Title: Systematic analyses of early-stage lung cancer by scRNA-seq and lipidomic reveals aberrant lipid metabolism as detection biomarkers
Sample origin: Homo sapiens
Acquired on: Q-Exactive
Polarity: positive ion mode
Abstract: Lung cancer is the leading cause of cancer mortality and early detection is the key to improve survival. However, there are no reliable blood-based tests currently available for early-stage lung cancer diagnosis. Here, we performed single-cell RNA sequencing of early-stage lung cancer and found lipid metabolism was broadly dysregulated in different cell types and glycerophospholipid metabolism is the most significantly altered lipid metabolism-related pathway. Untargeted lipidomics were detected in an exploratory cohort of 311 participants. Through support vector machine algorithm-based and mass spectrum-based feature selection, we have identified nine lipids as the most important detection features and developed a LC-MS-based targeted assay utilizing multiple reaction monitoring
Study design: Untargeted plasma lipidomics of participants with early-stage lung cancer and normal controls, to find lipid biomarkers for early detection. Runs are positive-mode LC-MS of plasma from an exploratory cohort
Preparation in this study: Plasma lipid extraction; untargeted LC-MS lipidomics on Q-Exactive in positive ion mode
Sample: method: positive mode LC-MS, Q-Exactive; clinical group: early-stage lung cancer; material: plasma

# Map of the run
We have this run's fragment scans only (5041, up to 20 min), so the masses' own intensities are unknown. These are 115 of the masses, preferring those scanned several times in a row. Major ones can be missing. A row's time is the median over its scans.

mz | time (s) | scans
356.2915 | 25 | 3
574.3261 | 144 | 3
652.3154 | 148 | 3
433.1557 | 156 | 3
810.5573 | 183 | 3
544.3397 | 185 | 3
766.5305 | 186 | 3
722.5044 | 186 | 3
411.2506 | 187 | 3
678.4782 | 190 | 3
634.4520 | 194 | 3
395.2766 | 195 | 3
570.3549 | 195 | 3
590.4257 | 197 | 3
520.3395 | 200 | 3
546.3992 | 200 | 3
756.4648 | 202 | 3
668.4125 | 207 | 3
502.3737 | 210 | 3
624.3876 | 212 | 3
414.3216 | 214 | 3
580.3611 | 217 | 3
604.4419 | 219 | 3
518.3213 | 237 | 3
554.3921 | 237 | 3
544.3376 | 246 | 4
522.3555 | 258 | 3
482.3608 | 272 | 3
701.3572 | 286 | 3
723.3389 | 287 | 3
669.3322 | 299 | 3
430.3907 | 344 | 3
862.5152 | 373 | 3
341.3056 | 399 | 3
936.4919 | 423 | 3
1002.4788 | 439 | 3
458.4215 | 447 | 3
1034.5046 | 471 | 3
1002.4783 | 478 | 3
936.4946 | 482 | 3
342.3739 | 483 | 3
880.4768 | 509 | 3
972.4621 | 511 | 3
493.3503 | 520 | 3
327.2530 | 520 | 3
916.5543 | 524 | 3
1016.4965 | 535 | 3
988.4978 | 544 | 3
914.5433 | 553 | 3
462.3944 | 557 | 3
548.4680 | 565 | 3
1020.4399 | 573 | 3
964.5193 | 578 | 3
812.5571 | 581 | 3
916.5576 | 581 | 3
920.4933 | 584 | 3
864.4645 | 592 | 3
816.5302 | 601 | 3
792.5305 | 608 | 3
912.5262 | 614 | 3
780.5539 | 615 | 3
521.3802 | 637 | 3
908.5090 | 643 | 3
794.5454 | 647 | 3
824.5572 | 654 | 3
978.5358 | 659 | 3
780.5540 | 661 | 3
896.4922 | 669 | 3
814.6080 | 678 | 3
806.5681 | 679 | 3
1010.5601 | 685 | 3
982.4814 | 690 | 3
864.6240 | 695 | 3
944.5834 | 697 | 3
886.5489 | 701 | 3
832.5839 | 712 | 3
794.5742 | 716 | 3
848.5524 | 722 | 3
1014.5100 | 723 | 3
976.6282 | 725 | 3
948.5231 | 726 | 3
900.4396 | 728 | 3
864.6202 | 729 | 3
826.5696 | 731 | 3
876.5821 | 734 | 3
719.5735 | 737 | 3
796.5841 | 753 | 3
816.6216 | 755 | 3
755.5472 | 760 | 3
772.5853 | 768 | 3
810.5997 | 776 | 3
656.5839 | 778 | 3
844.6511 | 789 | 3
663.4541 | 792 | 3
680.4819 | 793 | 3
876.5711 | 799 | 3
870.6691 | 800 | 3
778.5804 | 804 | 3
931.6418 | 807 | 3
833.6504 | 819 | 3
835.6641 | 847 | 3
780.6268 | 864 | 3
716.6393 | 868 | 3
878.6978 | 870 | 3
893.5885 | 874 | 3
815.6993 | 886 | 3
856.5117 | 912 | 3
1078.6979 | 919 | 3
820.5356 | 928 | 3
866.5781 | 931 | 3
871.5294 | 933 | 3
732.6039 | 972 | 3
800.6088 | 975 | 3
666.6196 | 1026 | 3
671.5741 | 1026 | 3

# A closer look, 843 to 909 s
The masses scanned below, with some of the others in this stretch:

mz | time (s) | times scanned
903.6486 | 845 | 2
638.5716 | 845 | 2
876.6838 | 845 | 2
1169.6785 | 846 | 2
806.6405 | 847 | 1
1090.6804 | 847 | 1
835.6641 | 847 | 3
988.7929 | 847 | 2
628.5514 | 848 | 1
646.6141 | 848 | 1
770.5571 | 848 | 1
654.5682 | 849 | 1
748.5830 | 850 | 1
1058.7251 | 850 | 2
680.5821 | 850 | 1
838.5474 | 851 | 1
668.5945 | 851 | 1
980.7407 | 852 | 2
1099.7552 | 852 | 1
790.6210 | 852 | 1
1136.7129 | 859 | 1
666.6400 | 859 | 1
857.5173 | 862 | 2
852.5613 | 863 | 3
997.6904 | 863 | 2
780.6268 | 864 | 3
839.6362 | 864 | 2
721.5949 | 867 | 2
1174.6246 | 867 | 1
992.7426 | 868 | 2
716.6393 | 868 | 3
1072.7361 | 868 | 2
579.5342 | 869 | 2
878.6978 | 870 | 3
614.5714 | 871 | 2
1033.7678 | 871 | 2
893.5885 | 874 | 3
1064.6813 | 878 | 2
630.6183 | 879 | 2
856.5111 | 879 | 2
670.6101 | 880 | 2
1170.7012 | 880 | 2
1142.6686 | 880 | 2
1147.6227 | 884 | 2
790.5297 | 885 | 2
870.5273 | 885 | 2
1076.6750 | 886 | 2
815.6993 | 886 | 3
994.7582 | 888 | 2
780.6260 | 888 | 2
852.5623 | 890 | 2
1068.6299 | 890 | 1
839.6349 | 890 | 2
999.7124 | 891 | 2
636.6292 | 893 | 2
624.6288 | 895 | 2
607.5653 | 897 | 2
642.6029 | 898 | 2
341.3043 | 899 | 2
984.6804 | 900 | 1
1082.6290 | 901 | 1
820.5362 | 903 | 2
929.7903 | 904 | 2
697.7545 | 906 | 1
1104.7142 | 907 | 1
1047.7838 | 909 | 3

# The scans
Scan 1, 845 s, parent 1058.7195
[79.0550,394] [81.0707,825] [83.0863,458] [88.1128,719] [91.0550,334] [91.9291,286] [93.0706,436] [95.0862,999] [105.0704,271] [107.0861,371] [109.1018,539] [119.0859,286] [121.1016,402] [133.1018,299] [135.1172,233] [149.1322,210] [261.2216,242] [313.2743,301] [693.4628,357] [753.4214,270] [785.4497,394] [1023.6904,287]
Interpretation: Losses from the precursor: H2O + NH3 to 1023.6904. Low-mass fragments fit 135.1172 C10H15+, 133.1018 C10H13+, 121.1016 C9H13+, 119.0859 C9H11+, 109.1018 C8H13+, 107.0861 C8H11+, 105.0704 C8H9+, 95.0862 C7H11+, 93.0706 C7H9+, 91.0550 C7H7+, 88.1128 C5H14N+, 83.0863 C6H11+, 81.0707 C6H9+, 79.0550 C6H7+. Commonly read as 91.0550 (benzyl or tropylium), though other structures fit.

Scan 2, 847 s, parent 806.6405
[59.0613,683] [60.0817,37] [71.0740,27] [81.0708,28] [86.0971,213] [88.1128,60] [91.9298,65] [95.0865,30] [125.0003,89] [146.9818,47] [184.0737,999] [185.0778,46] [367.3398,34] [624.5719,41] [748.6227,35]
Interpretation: Ion formula probably C46H90NNaO6P+. This ion alone may not settle the call. Estimated probability 0.58.
Peak formulas, by exact mass: 624.5719 C40H75NNaO2+ | 146.9818 C2H5NaO4P+ | 88.1128 C5H14N+ | 86.0971 C5H12N+

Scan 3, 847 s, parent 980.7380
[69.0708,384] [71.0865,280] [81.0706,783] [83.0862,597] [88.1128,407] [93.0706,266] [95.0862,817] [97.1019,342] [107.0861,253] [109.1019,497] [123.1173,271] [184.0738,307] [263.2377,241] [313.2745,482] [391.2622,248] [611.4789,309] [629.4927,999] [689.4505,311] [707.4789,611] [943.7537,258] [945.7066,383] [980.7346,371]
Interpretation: Losses from the precursor: H2O + NH3 to 945.7066. Low-mass fragments fit 123.1173 C9H15+, 109.1019 C8H13+, 107.0861 C8H11+, 97.1019 C7H13+, 95.0862 C7H11+, 93.0706 C7H9+, 88.1128 C5H14N+, 83.0862 C6H11+, 81.0706 C6H9+, 71.0865 C5H11+, 69.0708 C5H9+.

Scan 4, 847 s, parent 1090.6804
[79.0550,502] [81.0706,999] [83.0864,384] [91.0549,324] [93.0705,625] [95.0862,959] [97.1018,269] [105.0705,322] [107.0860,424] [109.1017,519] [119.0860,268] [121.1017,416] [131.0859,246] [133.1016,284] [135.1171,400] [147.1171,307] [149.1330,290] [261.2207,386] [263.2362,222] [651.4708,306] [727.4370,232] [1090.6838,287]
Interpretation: Low-mass fragments fit 149.1330 C11H17+, 147.1171 C11H15+, 135.1171 C10H15+, 133.1016 C10H13+, 131.0859 C10H11+, 121.1017 C9H13+, 119.0860 C9H11+, 109.1017 C8H13+, 107.0860 C8H11+, 105.0705 C8H9+, 97.1018 C7H13+, 95.0862 C7H11+, 93.0705 C7H9+, 91.0549 C7H7+, 83.0864 C6H11+, 81.0706 C6H9+, 79.0550 C6H7+. Commonly read as 91.0549 (benzyl or tropylium), though other structures fit.

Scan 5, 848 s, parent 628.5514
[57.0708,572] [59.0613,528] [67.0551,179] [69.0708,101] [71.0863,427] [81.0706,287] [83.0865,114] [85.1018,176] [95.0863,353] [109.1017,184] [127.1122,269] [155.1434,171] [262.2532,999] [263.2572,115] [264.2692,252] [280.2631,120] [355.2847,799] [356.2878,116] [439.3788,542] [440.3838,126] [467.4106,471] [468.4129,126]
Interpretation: Ion formula C37H74NO6+; adduct and structure open. Estimated probability 0.99.
Peak formulas, by exact mass: 467.4106 C29H55O4+ | 439.3788 C27H51O4+ | 355.2847 C21H39O4+ | 280.2631 C18H34NO+ | 264.2692 C18H34N+ | 262.2532 C18H32N+ | 155.1434 C10H19O+ | 127.1122 C8H15O+ | 109.1017 C8H13+ | 95.0863 C7H11+ | 85.1018 C6H13+ | 83.0865 C6H11+ | 81.0706 C6H9+ | 71.0863 C5H11+ | 69.0708 C5H9+ | 67.0551 C5H7+ | 57.0708 C4H9+

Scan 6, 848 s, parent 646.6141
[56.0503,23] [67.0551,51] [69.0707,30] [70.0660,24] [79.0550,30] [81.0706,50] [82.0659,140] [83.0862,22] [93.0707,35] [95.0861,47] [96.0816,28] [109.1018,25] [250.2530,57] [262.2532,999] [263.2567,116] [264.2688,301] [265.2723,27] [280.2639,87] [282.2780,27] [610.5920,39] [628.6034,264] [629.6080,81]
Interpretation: Fragments are those of a ceramide. Mass fits Cer 42:3;O2, C42H79NO3, as [M+H]+.
Peak formulas, by exact mass: 628.6034 C42H78NO2+ loss of H2O | 280.2639 C18H34NO+ | 264.2688 C18H34N+ | 262.2532 C18H32N+ | 250.2530 C17H32N+ | 95.0861 C7H11+ | 82.0659 C5H8N+ | 81.0706 C6H9+ | 67.0551 C5H7+

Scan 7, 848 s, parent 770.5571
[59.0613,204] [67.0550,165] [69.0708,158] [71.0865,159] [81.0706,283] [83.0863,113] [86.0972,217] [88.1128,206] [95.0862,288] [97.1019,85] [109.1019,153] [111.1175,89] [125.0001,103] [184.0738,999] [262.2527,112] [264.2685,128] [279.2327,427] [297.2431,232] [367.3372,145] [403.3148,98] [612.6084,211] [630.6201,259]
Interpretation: Low-mass fragments fit 111.1175 C8H15+, 109.1019 C8H13+, 97.1019 C7H13+, 95.0862 C7H11+, 88.1128 C5H14N+, 86.0972 C5H12N+, 83.0863 C6H11+, 81.0706 C6H9+, 71.0865 C5H11+, 69.0708 C5H9+, 67.0550 C5H7+, 59.0613 C2H7N2+.

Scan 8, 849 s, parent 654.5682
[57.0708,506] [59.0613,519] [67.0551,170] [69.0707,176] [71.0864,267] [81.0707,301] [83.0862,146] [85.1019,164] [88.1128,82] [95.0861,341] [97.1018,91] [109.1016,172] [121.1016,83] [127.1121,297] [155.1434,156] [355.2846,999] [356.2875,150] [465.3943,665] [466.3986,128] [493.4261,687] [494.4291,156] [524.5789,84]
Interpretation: Lipid: TG 36:1 (C39H72O6, [M+NH4]+). Sum composition; the individual chains are not resolved.
Peak formulas, by exact mass: 524.5789 C35H74NO+ | 493.4261 C31H57O4+ | 465.3943 C29H53O4+ | 355.2846 C21H39O4+ | 155.1434 C10H19O+ | 127.1121 C8H15O+ | 121.1016 C9H13+ | 109.1016 C8H13+ | 97.1018 C7H13+ | 95.0861 C7H11+ | 88.1128 C5H14N+ | 85.1019 C6H13+ | 83.0862 C6H11+ | 81.0707 C6H9+ | 71.0864 C5H11+ | 69.0707 C5H9+ | 67.0551 C5H7+ | 57.0708 C4H9+

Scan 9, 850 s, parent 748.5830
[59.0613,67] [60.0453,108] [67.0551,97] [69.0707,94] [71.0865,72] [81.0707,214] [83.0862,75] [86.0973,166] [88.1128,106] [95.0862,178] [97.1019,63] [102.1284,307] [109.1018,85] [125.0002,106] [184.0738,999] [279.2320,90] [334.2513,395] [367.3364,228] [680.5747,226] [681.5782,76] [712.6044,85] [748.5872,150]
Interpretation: Fragments are those of a phosphatidylcholine. Mass fits PC 33:0, C41H82NO8P, as [M+H]+.
Peak formulas, by exact mass: 748.5872 C41H83NO8P+ (precursor) | 367.3364 C27H43+ | 334.2513 C17H37NO3P+ | 279.2320 C18H31O2+ | 125.0002 C2H6O4P+ | 109.1018 C8H13+ | 102.1284 C6H16N+ | 97.1019 C7H13+ | 95.0862 C7H11+ | 88.1128 C5H14N+ | 86.0973 C5H12N+ | 83.0862 C6H11+ | 81.0707 C6H9+ | 71.0865 C5H11+ | 69.0707 C5H9+ | 67.0551 C5H7+ | 60.0453 C2H6NO+

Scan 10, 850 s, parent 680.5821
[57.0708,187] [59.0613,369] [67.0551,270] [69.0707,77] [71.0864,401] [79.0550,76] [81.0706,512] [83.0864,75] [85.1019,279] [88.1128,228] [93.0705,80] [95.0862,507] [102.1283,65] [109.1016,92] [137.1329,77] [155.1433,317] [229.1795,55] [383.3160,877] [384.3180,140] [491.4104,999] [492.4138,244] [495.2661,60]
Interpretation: Ion formula C41H78NO6+; adduct and structure open. Estimated probability 0.96. Likely class: Glycerolipids.
Peak formulas, by exact mass: 491.4104 C31H55O4+ | 383.3160 C23H43O4+ | 229.1795 C13H25O3+ | 155.1433 C10H19O+ | 137.1329 C10H17+ | 109.1016 C8H13+ | 95.0862 C7H11+ | 93.0705 C7H9+ | 85.1019 C6H13+ | 83.0864 C6H11+ | 81.0706 C6H9+ | 79.0550 C6H7+ | 71.0864 C5H11+ | 69.0707 C5H9+ | 67.0551 C5H7+ | 57.0708 C4H9+

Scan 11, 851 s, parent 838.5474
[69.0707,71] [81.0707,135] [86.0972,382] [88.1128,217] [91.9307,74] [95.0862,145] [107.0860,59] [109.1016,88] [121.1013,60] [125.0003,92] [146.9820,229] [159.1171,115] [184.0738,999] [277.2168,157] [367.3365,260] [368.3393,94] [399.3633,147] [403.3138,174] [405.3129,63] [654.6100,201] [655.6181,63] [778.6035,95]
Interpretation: Low-mass fragments fit 159.1171 C12H15+, 121.1013 C9H13+, 109.1016 C8H13+, 107.0860 C8H11+, 95.0862 C7H11+, 88.1128 C5H14N+, 86.0972 C5H12N+, 81.0707 C6H9+, 69.0707 C5H9+.

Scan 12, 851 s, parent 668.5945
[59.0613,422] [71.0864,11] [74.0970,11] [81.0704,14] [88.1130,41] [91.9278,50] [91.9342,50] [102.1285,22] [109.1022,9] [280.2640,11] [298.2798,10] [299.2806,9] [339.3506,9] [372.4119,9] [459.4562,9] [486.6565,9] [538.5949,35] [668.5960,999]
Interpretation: Appears at about the same time as scan 6, and the two masses fit one molecule, C42H79NO3, as [M+H]+ there and [M+Na]+ here. So this ion is probably C42H79NNaO3+.

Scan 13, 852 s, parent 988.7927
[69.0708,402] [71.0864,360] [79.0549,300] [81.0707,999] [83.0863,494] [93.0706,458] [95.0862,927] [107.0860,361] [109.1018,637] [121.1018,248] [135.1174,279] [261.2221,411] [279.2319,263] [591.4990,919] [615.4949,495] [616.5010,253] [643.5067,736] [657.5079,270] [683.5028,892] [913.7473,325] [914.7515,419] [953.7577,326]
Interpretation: Losses from the precursor: H2O + NH3 to 953.7577. Low-mass fragments fit 135.1174 C10H15+, 121.1018 C9H13+, 109.1018 C8H13+, 107.0860 C8H11+, 95.0862 C7H11+, 93.0706 C7H9+, 83.0863 C6H11+, 81.0707 C6H9+, 79.0549 C6H7+, 71.0864 C5H11+, 69.0708 C5H9+.

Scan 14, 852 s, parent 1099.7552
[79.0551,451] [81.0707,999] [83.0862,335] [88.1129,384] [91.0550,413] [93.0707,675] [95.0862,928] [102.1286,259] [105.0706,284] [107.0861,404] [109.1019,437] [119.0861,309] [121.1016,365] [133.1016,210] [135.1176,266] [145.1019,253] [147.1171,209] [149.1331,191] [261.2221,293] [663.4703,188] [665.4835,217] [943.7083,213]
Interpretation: Low-mass fragments fit 149.1331 C11H17+, 147.1171 C11H15+, 145.1019 C11H13+, 135.1176 C10H15+, 133.1016 C10H13+, 121.1016 C9H13+, 119.0861 C9H11+, 109.1019 C8H13+, 107.0861 C8H11+, 105.0706 C8H9+, 102.1286 C6H16N+, 95.0862 C7H11+, 93.0707 C7H9+, 91.0550 C7H7+, 88.1129 C5H14N+, 83.0862 C6H11+, 81.0707 C6H9+, 79.0551 C6H7+. Commonly read as 91.0550 (benzyl or tropylium), though other structures fit.

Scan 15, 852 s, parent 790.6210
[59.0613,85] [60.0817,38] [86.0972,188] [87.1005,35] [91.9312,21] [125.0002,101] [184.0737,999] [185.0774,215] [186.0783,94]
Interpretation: Tentatively the lipid PC 36:1 (C44H86NO8P, [M+H]+). The selected precursor is its M+2 isotope peak. Estimated probability 0.56.

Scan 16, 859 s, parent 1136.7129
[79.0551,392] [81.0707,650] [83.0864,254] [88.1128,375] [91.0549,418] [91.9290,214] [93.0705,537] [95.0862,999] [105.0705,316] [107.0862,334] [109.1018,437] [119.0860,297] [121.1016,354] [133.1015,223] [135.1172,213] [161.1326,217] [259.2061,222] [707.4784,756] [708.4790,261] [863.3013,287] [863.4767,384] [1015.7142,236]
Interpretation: Low-mass fragments fit 135.1172 C10H15+, 133.1015 C10H13+, 121.1016 C9H13+, 119.0860 C9H11+, 109.1018 C8H13+, 107.0862 C8H11+, 105.0705 C8H9+, 95.0862 C7H11+, 93.0705 C7H9+, 91.0549 C7H7+, 88.1128 C5H14N+, 83.0864 C6H11+, 81.0707 C6H9+, 79.0551 C6H7+. Commonly read as 91.0549 (benzyl or tropylium), though other structures fit.

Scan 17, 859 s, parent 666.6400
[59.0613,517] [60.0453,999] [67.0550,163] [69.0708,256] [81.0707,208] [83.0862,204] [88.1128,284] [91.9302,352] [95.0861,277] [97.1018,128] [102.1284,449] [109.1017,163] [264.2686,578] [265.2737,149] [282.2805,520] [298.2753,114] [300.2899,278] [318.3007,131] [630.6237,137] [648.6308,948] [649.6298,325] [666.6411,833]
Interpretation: Tentatively the lipid Cer 42:1;O3 (C42H83NO4, [M+H]+). Estimated probability 0.51.
Peak formulas, by exact mass: 666.6411 C42H84NO4+ (precursor) | 648.6308 C42H82NO3+ loss of H2O | 630.6237 C42H80NO2+ loss of 2 H2O | 318.3007 C18H40NO3+ | 300.2899 C18H38NO2+ | 298.2753 C18H36NO2+ | 282.2805 C18H36NO+ | 264.2686 C18H34N+ | 109.1017 C8H13+ | 102.1284 C6H16N+ | 97.1018 C7H13+ | 95.0861 C7H11+ | 88.1128 C5H14N+ | 83.0862 C6H11+ | 81.0707 C6H9+ | 69.0708 C5H9+ | 67.0550 C5H7+ | 60.0453 C2H6NO+

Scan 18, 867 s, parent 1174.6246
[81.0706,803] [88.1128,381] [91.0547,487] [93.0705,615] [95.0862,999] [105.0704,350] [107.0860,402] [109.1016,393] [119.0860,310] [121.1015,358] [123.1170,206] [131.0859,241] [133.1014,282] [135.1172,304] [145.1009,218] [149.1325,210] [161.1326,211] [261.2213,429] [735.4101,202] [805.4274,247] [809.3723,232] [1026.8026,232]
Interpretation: Low-mass fragments fit 135.1172 C10H15+, 133.1014 C10H13+, 131.0859 C10H11+, 123.1170 C9H15+, 121.1015 C9H13+, 119.0860 C9H11+, 109.1016 C8H13+, 107.0860 C8H11+, 105.0704 C8H9+, 95.0862 C7H11+, 93.0705 C7H9+, 91.0547 C7H7+, 88.1128 C5H14N+, 81.0706 C6H9+. Commonly read as 91.0547 (benzyl or tropylium), though other structures fit.

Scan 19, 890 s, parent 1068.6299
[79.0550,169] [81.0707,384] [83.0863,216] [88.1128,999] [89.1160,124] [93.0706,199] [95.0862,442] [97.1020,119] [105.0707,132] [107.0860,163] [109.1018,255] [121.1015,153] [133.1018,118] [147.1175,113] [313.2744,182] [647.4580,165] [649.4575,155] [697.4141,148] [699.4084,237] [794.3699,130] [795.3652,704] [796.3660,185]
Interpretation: Low-mass fragments fit 147.1175 C11H15+, 133.1018 C10H13+, 121.1015 C9H13+, 109.1018 C8H13+, 107.0860 C8H11+, 105.0707 C8H9+, 97.1020 C7H13+, 95.0862 C7H11+, 93.0706 C7H9+, 88.1128 C5H14N+, 83.0863 C6H11+, 81.0707 C6H9+, 79.0550 C6H7+.

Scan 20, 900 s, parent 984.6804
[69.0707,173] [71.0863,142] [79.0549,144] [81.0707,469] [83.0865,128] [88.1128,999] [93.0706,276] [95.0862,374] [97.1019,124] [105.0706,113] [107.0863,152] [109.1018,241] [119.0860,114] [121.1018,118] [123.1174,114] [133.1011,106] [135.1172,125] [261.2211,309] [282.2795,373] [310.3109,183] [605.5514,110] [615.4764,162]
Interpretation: Low-mass fragments fit 135.1172 C10H15+, 123.1174 C9H15+, 121.1018 C9H13+, 119.0860 C9H11+, 109.1018 C8H13+, 107.0863 C8H11+, 105.0706 C8H9+, 97.1019 C7H13+, 95.0862 C7H11+, 93.0706 C7H9+, 88.1128 C5H14N+, 83.0865 C6H11+, 81.0707 C6H9+, 79.0549 C6H7+, 71.0863 C5H11+, 69.0707 C5H9+.

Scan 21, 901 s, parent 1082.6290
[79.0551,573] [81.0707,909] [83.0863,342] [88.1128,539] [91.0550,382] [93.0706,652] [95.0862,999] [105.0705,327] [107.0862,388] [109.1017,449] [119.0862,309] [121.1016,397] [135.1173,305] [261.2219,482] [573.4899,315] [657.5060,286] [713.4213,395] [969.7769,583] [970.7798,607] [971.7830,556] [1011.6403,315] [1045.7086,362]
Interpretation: Low-mass fragments fit 135.1173 C10H15+, 121.1016 C9H13+, 119.0862 C9H11+, 109.1017 C8H13+, 107.0862 C8H11+, 105.0705 C8H9+, 95.0862 C7H11+, 93.0706 C7H9+, 91.0550 C7H7+, 88.1128 C5H14N+, 83.0863 C6H11+, 81.0707 C6H9+, 79.0551 C6H7+. Commonly read as 91.0550 (benzyl or tropylium), though other structures fit.

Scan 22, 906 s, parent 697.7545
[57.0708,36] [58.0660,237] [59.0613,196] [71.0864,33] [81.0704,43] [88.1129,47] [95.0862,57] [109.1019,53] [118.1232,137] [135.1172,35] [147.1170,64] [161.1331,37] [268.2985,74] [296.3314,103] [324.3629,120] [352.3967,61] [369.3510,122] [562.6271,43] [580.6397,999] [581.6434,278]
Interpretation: Low-mass fragments fit 147.1170 C11H15+, 118.1232 C6H16NO+, 109.1019 C8H13+, 95.0862 C7H11+, 59.0613 C2H7N2+, 58.0660 C3H8N+.

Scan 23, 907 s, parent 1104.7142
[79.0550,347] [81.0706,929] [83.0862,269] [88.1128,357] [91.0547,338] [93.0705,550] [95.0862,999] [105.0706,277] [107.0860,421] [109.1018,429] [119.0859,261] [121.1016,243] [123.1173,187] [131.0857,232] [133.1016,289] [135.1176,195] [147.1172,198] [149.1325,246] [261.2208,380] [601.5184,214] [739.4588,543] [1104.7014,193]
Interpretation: Low-mass fragments fit 147.1172 C11H15+, 135.1176 C10H15+, 133.1016 C10H13+, 131.0857 C10H11+, 123.1173 C9H15+, 121.1016 C9H13+, 119.0859 C9H11+, 109.1018 C8H13+, 107.0860 C8H11+, 105.0706 C8H9+, 95.0862 C7H11+, 93.0705 C7H9+, 91.0547 C7H7+, 88.1128 C5H14N+, 83.0862 C6H11+, 81.0706 C6H9+, 79.0550 C6H7+. Commonly read as 91.0547 (benzyl or tropylium), though other structures fit.

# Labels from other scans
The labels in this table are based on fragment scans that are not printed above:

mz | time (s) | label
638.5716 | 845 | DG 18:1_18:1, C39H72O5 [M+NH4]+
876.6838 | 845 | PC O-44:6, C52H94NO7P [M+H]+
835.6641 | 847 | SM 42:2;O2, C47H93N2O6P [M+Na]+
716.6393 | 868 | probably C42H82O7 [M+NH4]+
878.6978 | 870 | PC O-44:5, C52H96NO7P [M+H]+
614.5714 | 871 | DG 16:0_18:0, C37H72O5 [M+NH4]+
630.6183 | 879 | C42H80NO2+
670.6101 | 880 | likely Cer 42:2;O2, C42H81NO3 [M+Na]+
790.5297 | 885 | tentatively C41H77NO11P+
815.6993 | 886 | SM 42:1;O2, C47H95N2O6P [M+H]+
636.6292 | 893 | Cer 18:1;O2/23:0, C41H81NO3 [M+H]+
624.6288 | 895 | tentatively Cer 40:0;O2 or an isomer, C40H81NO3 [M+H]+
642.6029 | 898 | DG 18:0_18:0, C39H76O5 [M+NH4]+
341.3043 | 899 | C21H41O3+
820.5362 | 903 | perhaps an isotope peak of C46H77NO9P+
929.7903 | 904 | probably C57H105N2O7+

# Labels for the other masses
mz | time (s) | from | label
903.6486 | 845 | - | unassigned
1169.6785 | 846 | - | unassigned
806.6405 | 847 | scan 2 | tentatively C46H90NNaO6P+
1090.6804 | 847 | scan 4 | unassigned
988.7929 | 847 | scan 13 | unassigned
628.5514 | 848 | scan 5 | C37H74NO6+
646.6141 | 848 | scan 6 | Cer 42:3;O2, C42H79NO3 [M+H]+
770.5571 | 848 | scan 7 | unassigned
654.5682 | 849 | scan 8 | TG 36:1, C39H72O6 [M+NH4]+
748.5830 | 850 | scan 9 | PC 33:0, C41H82NO8P [M+H]+
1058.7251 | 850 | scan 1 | unassigned
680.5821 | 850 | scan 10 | C41H78NO6+
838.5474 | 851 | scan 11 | unassigned
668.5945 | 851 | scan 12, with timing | probably [M+Na]+ of the molecule that gives 646.6141 (Cer 42:3;O2)
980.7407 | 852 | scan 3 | unassigned
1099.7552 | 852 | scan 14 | unassigned
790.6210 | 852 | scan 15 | perhaps an isotope peak of C44H87NO8P+
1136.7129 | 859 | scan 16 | unassigned
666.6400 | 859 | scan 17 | tentatively Cer 42:1;O3, C42H83NO4 [M+H]+
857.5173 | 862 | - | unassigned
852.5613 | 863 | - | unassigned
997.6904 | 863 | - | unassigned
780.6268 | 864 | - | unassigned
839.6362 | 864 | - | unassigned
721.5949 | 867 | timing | probably [M+Na]+ of the molecule that gives 716.6393 (C42H82O7)
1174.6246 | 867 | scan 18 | unassigned
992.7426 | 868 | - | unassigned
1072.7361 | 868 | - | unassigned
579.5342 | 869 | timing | probably [M+H-H2O]+ of the molecule that gives 614.5714 (DG 16:0_18:0)
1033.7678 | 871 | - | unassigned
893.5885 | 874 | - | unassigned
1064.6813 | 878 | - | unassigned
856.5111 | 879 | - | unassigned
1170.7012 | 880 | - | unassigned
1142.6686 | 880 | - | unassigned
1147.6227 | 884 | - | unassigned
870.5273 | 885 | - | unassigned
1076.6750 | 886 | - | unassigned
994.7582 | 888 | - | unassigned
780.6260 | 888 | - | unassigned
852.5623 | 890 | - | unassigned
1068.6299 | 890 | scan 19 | unassigned
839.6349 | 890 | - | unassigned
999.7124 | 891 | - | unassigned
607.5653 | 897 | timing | probably [M+H-H2O]+ of the molecule that gives 642.6029 (DG 18:0_18:0)
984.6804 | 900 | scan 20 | unassigned
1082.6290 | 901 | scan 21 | unassigned
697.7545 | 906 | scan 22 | unassigned
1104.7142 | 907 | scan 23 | unassigned
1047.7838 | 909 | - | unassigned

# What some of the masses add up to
- At 848 s, 2 masses probably come from one molecule, Cer 42:3;O2 (C42H79NO3): 646.6141 [M+H]+ and 668.5945 [M+Na]+.
- At 868 s, 2 masses probably come from one molecule, C42H82O7: 716.6393 [M+NH4]+ and 721.5949 [M+Na]+.
- At 871 s, 2 masses probably come from one molecule, DG 16:0_18:0 (C37H72O5): 614.5714 [M+NH4]+ and 579.5342 [M+H-H2O]+.
- At 898 s, 2 masses probably come from one molecule, DG 18:0_18:0 (C39H76O5): 642.6029 [M+NH4]+ and 607.5653 [M+H-H2O]+.